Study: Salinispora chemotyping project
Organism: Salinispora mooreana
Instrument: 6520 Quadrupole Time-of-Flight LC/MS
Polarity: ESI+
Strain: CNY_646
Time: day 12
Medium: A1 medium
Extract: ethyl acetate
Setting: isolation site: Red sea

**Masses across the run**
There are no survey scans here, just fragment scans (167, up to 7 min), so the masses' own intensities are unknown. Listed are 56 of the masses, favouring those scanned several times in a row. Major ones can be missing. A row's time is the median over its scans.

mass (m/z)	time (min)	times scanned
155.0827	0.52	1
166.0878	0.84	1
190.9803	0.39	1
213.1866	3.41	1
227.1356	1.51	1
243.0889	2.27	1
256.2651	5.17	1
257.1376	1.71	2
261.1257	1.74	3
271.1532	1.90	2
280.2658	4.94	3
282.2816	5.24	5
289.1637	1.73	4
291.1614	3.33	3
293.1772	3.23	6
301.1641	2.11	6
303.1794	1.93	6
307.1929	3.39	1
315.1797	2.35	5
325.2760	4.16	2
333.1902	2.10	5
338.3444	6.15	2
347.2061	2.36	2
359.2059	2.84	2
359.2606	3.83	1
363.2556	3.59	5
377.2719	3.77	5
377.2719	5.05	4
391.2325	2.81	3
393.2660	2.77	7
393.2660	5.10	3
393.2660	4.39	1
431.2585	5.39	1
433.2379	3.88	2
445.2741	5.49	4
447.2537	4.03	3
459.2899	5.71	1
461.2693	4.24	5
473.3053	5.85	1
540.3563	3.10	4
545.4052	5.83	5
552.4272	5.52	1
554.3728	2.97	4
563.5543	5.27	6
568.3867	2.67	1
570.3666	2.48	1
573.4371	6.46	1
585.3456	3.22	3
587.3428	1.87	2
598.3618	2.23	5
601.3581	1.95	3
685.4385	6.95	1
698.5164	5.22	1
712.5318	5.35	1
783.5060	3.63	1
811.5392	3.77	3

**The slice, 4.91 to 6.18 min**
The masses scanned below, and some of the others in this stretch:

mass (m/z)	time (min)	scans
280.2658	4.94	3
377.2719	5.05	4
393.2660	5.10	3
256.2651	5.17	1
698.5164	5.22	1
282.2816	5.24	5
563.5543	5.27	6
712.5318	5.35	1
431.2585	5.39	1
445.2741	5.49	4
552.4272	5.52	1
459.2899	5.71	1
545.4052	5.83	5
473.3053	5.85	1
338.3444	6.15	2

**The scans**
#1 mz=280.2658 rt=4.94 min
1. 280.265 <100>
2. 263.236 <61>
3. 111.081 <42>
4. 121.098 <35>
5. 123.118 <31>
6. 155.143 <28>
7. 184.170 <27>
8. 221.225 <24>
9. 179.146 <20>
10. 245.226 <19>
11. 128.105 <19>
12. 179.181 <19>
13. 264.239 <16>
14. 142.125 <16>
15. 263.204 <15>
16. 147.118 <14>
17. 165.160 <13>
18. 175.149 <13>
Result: A weak lead: FA 18:2 amide, C18H33NO, [M+H]+.
Peak formulas, by exact mass:
- 280.265: C18H34NO+ (precursor)
- 263.236: C18H31O+ (loss of NH3)
- 245.226: C18H29+ (loss of H2O + NH3)
- 221.225: C16H29+ (loss of C2H5NO)
- 184.170: C11H22NO+ (loss of C7H12)
- 155.143: C10H19O+
- 147.118: C11H15+
- 111.081: C7H11O+

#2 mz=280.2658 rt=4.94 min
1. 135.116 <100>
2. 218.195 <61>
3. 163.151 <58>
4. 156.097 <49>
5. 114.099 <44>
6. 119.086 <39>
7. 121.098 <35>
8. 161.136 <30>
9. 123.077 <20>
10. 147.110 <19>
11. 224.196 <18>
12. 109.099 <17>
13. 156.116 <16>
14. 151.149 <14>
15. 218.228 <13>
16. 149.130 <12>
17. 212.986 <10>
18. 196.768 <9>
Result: Tentative composition C18H34NO+. A better scan would help confirm this. Much of the strong signal is not assigned to this ion.

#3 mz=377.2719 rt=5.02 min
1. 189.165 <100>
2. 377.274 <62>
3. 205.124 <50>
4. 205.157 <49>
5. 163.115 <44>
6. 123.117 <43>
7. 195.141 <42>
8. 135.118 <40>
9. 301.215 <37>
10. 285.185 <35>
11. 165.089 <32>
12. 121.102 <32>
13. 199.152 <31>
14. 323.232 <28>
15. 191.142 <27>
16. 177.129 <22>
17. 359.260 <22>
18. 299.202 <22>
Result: Mass differences fit H2O to 359.260. By mass alone: 123.117 C9H15+, 121.102 C9H13+. Formula candidates: C20H41O4S+ 0.18. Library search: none.

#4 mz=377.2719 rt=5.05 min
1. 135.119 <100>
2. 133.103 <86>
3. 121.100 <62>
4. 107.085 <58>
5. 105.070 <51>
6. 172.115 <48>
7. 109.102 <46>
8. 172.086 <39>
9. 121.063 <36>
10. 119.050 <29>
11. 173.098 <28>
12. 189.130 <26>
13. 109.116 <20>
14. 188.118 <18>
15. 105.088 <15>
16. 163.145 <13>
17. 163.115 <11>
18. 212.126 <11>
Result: Tentative composition C23H37O4+. Much of the strong signal is not assigned to this ion.

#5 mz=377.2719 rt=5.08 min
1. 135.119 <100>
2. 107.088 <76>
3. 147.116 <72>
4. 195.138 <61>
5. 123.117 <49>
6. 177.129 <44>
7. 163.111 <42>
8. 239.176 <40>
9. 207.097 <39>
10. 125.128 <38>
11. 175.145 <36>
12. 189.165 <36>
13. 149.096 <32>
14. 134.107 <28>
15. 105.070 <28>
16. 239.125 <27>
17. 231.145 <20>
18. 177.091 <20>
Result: By mass alone: 147.116 C11H15+, 123.117 C9H15+, 105.070 C8H9+. No formula scored well. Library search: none.

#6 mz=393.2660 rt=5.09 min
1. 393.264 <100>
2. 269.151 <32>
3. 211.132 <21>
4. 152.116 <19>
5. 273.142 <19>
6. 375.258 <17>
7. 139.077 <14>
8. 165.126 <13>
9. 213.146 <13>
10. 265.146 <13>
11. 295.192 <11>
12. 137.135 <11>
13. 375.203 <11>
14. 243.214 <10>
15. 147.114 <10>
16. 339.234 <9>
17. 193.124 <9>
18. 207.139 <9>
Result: Mass differences fit 3 H2O to 339.234. No formula scored well. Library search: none.

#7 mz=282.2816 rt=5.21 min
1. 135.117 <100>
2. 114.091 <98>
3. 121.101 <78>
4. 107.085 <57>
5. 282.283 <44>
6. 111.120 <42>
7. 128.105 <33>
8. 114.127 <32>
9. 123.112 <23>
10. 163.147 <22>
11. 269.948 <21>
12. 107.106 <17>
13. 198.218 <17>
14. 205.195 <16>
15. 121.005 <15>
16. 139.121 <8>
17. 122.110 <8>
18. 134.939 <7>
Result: Ion C18H36NO+, likely [M+H]+ of C18H35NO; structure open. A better scan would help confirm this.
Peak formulas, by exact mass:
- 205.195: C15H25+
- 135.117: C10H15+
- 121.101: C9H13+
- 114.127: C7H16N+
- 114.091: C6H12NO+
- 107.085: C8H11+

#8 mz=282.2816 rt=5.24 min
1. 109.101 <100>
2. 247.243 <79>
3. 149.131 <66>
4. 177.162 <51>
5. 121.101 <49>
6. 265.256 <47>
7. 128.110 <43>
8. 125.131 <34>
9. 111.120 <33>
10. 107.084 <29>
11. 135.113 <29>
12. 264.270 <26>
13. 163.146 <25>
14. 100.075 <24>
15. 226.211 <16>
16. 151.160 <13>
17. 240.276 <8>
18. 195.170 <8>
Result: A weak lead: FA 18:1 amide, C18H35NO, [M+H]+.
Peak formulas, by exact mass:
- 264.270: C18H34N+ (loss of H2O)
- 247.243: C18H31+ (loss of H2O + NH3)
- 149.131: C11H17+
- 121.101: C9H13+
- 109.101: C8H13+
- 107.084: C8H11+
- 100.075: C5H10NO+

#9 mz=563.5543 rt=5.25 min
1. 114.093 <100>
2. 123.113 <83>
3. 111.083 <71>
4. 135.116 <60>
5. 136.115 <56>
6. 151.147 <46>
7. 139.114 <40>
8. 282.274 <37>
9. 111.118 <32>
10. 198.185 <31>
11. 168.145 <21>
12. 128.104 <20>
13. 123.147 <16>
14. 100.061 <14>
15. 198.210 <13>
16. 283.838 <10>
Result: Elutes with scan 8, and together they fit one molecule, C18H35NO, as [M+H]+ there and [2M+H]+ here. So this ion is probably C36H71N2O2+.

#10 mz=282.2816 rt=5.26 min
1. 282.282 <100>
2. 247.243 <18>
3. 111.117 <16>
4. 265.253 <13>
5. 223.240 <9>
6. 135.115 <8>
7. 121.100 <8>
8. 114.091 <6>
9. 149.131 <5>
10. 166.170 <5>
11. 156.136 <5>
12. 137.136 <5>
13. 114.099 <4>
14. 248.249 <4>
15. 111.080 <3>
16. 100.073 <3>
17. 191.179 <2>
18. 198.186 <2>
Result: Mass differences fit NH3 to 265.253, H2O + NH3 to 247.243. Formula candidates: C18H36NO+ 0.59. Top candidate: [M+H]+ of C18H35NO. If C18H36NO+: assigned ions: 265.253 C18H33O+, 247.243 C18H31+, 198.186 C12H24NO+, 149.131 C11H17+, 135.115 C10H15+, 121.100 C9H13+, 114.091 C6H12NO+, 111.117 C8H15+, 111.080 C7H11O+. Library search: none.

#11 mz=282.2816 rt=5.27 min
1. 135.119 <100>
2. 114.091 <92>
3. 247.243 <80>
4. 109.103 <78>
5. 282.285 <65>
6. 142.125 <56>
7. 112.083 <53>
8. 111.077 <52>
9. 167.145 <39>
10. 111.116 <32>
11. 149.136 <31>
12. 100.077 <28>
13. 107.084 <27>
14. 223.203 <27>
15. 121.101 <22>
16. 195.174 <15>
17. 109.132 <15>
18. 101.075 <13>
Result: Mass differences fit H2O + NH3 to 247.243. No formula scored well. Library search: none.

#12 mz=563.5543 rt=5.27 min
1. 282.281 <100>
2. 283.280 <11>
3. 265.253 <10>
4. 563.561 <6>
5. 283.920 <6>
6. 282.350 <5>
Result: Comes out with scan 8, and the two masses fit one molecule, C18H35NO, as [M+H]+ there and [2M+H]+ here. So this ion is probably C36H71N2O2+.

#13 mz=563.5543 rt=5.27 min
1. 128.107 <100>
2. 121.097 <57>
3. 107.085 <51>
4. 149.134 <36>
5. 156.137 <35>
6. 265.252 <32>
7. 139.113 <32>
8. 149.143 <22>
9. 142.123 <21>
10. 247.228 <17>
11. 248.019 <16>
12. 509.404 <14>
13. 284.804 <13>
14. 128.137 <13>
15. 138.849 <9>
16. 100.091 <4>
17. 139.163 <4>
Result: Appears at about the same time as scan 8, and together they fit one molecule, C18H35NO, as [M+H]+ there and [2M+H]+ here. That would make the ion C36H71N2O2+.
Peak formulas, by exact mass:
- 265.252: C18H33O+
- 247.228: C17H29N+•
- 156.137: C9H18NO+
- 142.123: C8H16NO+
- 139.113: C9H15O+
- 128.107: C7H14NO+
- 121.097: C4H13N2O2+
- 107.085: C8H11+

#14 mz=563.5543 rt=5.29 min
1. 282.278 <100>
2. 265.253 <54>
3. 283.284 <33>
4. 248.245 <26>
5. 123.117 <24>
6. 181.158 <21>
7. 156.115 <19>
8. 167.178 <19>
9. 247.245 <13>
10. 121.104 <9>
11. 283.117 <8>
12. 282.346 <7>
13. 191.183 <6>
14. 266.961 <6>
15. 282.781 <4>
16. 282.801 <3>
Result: Comes out with scan 8, and together they fit one molecule, C18H35NO, as [M+H]+ there and [2M+H]+ here. That would make the ion C36H71N2O2+.
Peak formulas, by exact mass:
- 282.278: C18H36NO+
- 265.253: C18H33O+
- 181.158: C12H21O+
- 167.178: C12H23+
- 123.117: C9H15+

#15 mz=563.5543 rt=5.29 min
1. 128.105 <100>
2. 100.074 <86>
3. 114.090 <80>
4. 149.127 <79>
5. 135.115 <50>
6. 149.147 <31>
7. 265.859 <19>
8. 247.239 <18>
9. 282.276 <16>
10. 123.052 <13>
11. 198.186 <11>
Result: Elutes with scan 8, and the two masses fit one molecule, C18H35NO, as [M+H]+ there and [2M+H]+ here. That would make the ion C36H71N2O2+.

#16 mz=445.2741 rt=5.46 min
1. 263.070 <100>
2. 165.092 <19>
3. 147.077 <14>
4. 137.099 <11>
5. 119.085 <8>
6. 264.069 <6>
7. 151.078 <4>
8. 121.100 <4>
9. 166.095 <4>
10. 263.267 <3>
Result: Tentative composition C23H42O6P+. A better scan would help confirm this.

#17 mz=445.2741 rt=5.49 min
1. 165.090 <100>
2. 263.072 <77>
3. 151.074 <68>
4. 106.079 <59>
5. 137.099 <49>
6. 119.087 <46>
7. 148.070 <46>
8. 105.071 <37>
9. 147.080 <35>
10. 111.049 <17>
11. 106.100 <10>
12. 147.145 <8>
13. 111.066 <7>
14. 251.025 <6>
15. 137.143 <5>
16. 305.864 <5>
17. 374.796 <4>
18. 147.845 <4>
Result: Tentatively Salinipostin E, CCCCCCCCCCCCCOP1(=O)OCC2COC(=O)C2=C(CC(C)C)O1 or a related isomer (C23H41O6P, [M+H]+).
Peak formulas, by exact mass:
- 165.090: C10H13O2+
- 151.074: C9H11O2+
- 147.080: C10H11O+
- 106.079: C8H10+•
- 105.071: C8H9+
Ranked candidates for C23H41O6P [M+H]+:
- Salinipostin E, CCCCCCCCCCCCCOP1(=O)OCC2COC(=O)C2=C(CC(C)C)O1 (35%)
- Salinipostin C, CCCCCCCCCCCCCOP1(=O)OCC2COC(=O)C2=C(CCCC)O1 (27%)
- Salinipostin G, CCCCCCCCCCCCCCOP1(=O)OCC2COC(=O)C2=C(CCC)O1 (3%)
- not listed (35%)

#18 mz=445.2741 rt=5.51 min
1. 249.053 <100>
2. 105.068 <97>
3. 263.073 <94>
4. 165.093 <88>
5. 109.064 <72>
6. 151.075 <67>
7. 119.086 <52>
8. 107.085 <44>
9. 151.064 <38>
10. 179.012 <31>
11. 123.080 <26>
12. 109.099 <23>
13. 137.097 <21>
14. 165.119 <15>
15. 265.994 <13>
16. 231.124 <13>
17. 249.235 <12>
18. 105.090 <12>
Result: Tentative composition C23H42O6P+. A better scan would help confirm this.

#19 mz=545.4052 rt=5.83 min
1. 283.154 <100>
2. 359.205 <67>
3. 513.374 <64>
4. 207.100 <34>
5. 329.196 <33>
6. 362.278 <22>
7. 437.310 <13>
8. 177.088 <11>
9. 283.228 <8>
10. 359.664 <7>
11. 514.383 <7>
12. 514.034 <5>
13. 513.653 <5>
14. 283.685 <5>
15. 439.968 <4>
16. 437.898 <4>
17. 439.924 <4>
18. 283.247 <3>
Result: Ion C26H53N6O6+, likely [M+H]+ of C26H52N6O6; structure open.
Peak formulas, by exact mass:
- 513.374: C25H49N6O5+ (loss of CH4O)
- 362.278: C16H36N5O4+
- 359.205: C14H27N6O5+
- 329.196: C17H29O6+
Ranked candidates for C26H52N6O6 [M+H]+:
- CCCCCCCCCCCCOCN(COC)c1nc(N(COC)COC)nc(N(COC)COC)n1 (in silico) (21%)
- not listed (79%)

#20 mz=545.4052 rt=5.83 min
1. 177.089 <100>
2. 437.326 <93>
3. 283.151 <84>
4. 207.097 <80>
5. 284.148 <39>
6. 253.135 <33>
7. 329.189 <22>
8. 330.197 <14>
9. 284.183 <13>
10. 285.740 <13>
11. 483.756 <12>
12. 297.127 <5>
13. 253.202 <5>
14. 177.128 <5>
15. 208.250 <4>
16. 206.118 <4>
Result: Ion C26H53N6O6+, likely [M+H]+ of C26H52N6O6; structure open. A better scan would help confirm this.
Peak formulas, by exact mass:
- 437.326: C24H43N3O4+•
- 297.127: C22H17O+
- 284.183: C10H26N3O6+
- 253.202: C13H25N4O+
- 206.118: C12H16NO2+
- 177.089: C7H9N6+
Ranked candidates for C26H52N6O6 [M+H]+:
- CCCCCCCCCCCCOCN(COC)c1nc(N(COC)COC)nc(N(COC)COC)n1 (in silico) (15%)
- not listed (85%)

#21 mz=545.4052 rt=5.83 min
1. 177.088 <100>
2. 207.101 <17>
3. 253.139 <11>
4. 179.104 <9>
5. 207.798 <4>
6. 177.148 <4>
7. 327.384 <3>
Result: Ion C26H53N6O6+, likely [M+H]+ of C26H52N6O6; structure open. A better scan would help confirm this.
Peak formulas, by exact mass:
- 207.101: C12H15O3+
- 179.104: C7H11N6+
Ranked candidates for C26H52N6O6 [M+H]+:
- CCCCCCCCCCCCOCN(COC)c1nc(N(COC)COC)nc(N(COC)COC)n1 (in silico) (15%)
- not listed (85%)

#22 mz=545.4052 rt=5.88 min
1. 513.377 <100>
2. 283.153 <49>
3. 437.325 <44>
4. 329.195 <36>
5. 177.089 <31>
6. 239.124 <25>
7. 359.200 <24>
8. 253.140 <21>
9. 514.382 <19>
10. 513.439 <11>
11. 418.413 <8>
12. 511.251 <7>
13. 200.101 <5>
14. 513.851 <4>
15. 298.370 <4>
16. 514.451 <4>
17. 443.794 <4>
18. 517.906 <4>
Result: Ion C26H53N6O6+, likely [M+H]+ of C26H52N6O6; structure open.
Peak formulas, by exact mass:
- 513.377: C25H49N6O5+ (loss of CH4O)
- 437.325: C24H43N3O4+•
Ranked candidates for C26H52N6O6 [M+H]+:
- CCCCCCCCCCCCOCN(COC)c1nc(N(COC)COC)nc(N(COC)COC)n1 (in silico) (21%)
- not listed (79%)

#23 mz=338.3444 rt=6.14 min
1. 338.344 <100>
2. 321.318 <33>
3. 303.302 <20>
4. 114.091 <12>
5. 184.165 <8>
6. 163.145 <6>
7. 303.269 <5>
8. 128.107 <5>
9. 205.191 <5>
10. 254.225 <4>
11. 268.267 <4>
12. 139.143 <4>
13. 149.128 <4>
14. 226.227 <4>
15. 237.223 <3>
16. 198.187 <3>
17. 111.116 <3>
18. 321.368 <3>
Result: Tentative composition C22H44NO+.

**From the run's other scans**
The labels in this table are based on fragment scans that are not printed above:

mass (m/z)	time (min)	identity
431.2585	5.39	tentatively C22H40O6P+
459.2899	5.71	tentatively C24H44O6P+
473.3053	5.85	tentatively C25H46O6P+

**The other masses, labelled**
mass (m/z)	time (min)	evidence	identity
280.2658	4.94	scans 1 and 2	tentatively FA 18:2 amide, C18H33NO [M+H]+
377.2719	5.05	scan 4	tentatively C23H37O4+ (the spectrum may be mixed)
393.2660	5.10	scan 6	unknown
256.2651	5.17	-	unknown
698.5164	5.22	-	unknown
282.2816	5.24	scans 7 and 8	tentatively FA 18:1 amide, C18H35NO [M+H]+, usually a lab contaminant
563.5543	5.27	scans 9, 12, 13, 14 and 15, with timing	probably [2M+H]+ of the molecule that gives 282.2816 (tentatively FA 18:1 amide), usually a lab contaminant
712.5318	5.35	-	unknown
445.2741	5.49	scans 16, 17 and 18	tentatively Salinipostin E or an isomer, C23H41O6P [M+H]+
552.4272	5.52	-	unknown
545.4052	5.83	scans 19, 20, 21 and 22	probably C26H52N6O6 [M+H]+
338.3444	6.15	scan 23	tentatively C22H44NO+

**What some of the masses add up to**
- At 5.24 min, 2 masses probably come from one molecule, tentatively FA 18:1 amide (C18H35NO), usually a lab contaminant: 282.2816 [M+H]+ and 563.5543 [2M+H]+.